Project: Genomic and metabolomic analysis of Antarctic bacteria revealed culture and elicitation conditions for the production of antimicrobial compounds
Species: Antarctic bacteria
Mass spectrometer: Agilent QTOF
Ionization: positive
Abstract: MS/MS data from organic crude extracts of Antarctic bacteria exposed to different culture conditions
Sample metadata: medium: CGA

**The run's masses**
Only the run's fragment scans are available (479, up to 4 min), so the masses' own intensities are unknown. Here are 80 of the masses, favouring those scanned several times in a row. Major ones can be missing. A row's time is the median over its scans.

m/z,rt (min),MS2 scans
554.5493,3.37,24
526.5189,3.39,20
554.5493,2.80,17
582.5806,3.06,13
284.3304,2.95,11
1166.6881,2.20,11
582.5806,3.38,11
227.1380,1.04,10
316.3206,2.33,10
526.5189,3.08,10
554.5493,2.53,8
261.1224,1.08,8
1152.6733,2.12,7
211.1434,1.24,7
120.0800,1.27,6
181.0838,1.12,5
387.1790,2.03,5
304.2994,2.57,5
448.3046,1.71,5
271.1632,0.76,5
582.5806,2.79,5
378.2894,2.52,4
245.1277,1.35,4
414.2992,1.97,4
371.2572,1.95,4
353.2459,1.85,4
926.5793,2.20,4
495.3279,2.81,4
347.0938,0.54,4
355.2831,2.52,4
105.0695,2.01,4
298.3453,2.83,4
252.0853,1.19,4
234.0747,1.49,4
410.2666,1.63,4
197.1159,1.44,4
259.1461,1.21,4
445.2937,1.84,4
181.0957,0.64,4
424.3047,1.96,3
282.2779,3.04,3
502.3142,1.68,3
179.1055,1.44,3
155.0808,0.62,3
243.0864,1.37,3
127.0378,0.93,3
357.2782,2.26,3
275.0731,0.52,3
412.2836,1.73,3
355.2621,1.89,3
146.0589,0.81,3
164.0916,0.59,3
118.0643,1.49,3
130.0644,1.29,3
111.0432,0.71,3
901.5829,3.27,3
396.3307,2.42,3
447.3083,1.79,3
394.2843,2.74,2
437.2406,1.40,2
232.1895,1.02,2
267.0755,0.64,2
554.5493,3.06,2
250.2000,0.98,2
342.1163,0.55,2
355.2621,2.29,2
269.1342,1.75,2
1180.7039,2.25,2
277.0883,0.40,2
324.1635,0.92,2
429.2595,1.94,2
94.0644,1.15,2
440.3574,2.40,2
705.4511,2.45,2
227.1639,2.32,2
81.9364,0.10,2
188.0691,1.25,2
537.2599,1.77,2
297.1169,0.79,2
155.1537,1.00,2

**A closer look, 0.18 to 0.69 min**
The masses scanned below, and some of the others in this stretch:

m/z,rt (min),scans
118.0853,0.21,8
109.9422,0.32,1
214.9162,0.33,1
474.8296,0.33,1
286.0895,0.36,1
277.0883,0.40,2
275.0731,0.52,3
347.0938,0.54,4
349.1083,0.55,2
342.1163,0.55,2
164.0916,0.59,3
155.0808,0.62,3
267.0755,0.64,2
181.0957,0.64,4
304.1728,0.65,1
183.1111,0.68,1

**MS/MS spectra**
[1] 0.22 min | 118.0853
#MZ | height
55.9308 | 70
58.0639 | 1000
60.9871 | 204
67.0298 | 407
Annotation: Composition C5H12NO2+; not identified further.

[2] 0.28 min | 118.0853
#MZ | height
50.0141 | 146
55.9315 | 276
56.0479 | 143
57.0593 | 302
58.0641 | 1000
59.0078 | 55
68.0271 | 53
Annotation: Composition C5H12NO2+; not identified further. Class: Carboxylic acids and derivatives.

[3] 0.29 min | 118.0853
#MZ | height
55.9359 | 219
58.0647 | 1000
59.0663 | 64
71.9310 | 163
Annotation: Composition C5H12NO2+; not identified further. Class: Carboxylic acids and derivatives.

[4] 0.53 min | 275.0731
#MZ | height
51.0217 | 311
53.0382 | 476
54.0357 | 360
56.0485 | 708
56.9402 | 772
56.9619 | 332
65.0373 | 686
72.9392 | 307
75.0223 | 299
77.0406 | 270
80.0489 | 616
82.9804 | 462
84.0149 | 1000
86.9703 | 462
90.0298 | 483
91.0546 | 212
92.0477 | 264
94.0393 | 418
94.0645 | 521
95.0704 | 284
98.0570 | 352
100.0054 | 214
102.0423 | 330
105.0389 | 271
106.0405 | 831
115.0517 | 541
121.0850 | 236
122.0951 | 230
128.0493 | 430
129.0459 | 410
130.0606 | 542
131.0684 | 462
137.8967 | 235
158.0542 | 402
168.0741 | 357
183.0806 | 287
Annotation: Fragments with one fitting formula: 121.0850 C5H13O3+, 91.0546 C7H7+, 56.0485 C3H6N+. Often a marker: 91.0546 (benzyl or tropylium); isomers are possible.

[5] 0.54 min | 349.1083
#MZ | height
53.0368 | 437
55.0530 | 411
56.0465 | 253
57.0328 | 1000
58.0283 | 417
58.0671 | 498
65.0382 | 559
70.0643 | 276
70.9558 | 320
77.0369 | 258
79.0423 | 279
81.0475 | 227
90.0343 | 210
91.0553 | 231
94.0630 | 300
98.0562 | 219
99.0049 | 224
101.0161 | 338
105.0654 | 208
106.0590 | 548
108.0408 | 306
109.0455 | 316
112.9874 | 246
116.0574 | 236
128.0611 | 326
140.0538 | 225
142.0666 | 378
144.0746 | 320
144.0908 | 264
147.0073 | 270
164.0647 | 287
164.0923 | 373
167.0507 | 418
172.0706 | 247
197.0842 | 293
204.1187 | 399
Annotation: Fragments with one fitting formula: 144.0746 C5H10N3O2+, 70.0643 C4H8N+, 58.0283 C2H4NO+, 57.0328 C3H5O+, 55.0530 C4H7+. Often a marker: 70.0643 (proline immonium); isomers are possible.

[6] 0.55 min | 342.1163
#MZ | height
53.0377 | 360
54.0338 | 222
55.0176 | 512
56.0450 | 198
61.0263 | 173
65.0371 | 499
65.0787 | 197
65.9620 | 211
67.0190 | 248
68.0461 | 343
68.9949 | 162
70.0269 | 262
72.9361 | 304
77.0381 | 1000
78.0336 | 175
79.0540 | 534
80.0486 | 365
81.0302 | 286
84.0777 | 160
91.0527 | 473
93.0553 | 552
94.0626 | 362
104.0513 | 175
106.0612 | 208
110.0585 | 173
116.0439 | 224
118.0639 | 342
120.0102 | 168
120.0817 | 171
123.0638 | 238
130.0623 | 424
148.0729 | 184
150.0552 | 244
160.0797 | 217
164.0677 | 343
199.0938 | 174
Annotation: Fragments with one fitting formula: 70.0269 C3H4NO+, 67.0190 C4H3O+, 55.0176 C3H3O+, 54.0338 C3H4N+.

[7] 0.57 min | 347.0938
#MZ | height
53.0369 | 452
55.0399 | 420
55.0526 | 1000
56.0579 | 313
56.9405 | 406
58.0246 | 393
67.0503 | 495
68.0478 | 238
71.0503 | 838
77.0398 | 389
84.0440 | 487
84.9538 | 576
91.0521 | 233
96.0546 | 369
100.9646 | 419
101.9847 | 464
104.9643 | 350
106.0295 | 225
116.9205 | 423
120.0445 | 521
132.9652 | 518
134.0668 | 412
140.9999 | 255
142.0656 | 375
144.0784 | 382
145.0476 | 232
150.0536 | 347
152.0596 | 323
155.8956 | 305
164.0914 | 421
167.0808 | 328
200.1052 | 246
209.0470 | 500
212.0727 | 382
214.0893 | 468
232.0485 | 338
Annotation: Fragments with one fitting formula: 71.0503 C4H7O+, 55.0526 C4H7+.

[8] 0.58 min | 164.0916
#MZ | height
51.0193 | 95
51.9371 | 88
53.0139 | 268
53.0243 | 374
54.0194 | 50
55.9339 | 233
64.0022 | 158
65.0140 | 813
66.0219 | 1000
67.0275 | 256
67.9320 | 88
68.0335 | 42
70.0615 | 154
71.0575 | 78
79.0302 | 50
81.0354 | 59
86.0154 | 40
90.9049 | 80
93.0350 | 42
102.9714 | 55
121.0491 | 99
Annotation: [M+H]+ of C7H9N5, probably 6-dimethylaminopurine, CN(C)c1ncnc2nc[nH]c12.
Possible structures for C7H9N5 [M+H]+ (probability):
  6-dimethylaminopurine, CN(C)c1ncnc2nc[nH]c12: 0.82
  something else: 0.18

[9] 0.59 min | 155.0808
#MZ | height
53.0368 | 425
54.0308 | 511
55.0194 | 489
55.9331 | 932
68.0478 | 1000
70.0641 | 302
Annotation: C7H11N2O2+; most likely C7H10N2O2 as [M+H]+. No structure assigned. Some main peaks are unassigned, so the spectrum may be mixed.

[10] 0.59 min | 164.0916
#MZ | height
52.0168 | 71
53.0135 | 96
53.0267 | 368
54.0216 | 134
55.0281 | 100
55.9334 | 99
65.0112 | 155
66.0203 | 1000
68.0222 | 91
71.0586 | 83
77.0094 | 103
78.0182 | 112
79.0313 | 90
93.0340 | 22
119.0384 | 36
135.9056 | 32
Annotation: [M+H]+ of C7H9N5, probably 6-dimethylaminopurine, CN(C)c1ncnc2nc[nH]c12.
Possible structures for C7H9N5 [M+H]+ (probability):
  6-dimethylaminopurine, CN(C)c1ncnc2nc[nH]c12: 0.83
  something else: 0.17

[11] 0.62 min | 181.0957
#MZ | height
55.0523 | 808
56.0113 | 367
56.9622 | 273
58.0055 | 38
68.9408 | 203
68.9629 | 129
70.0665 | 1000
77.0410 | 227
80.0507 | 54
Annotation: Tentative composition C9H13N2O2+. A better scan would help confirm this. Some main peaks are unassigned, so the spectrum may be mixed.

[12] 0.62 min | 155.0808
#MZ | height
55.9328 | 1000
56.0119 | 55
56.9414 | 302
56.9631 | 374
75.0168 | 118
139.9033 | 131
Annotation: C7H11N2O2+; most likely C7H10N2O2 as [M+H]+. No structure assigned. Some main peaks are unassigned, so the spectrum may be mixed.

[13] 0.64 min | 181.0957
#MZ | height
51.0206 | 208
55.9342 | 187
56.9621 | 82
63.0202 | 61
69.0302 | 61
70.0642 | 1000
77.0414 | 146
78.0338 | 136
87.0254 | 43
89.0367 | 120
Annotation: Composition C9H13N2O2+; not identified further. A better scan would help confirm this.

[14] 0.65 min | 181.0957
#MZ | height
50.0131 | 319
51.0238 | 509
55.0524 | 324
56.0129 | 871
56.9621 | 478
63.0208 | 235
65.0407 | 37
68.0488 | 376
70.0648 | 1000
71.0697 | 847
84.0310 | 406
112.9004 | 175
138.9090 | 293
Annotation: Composition C9H13N2O2+; not identified further. A better scan would help confirm this.

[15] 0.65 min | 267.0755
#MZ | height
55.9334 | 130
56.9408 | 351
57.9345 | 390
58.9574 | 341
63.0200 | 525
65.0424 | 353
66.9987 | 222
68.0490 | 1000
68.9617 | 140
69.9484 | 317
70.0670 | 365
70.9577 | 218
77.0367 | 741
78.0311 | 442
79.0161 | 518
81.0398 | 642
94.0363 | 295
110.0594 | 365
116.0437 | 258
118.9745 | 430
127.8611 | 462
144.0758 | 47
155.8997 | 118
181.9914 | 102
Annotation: Tentative composition C15H11N2O3+. A better scan would help confirm this. Some main peaks are unassigned, so the spectrum may be mixed.

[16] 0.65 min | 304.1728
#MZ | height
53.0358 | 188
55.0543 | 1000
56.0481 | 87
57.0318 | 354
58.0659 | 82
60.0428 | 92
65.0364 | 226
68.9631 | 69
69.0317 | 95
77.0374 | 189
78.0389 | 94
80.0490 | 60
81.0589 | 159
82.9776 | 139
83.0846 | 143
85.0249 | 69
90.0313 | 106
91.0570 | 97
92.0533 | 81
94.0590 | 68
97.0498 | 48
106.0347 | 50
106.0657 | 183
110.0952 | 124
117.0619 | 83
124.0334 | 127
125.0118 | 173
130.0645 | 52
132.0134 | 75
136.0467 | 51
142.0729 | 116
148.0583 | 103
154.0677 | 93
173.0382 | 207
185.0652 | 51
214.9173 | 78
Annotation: Fragments with one fitting formula: 83.0846 C6H11+, 60.0428 C2H6NO+, 57.0318 C3H5O+, 56.0481 C3H6N+, 55.0543 C4H7+.

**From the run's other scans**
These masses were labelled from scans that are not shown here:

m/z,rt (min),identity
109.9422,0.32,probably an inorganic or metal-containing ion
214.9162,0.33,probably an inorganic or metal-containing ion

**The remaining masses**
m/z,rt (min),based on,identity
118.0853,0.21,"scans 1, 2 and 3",C5H12NO2+
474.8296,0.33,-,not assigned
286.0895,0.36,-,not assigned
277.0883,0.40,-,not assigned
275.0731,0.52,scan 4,not assigned
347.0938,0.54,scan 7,not assigned
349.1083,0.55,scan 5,not assigned
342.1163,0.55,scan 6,not assigned
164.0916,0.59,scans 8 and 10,"likely 6-dimethylaminopurine, C7H9N5 [M+H]+"
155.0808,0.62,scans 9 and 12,probably C7H10N2O2 [M+H]+ (the spectrum may be mixed)
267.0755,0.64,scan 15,tentatively C15H11N2O3+ (the spectrum may be mixed)
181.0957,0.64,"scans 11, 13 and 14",tentatively C9H13N2O2+ (the spectrum may be mixed)
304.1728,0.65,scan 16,not assigned
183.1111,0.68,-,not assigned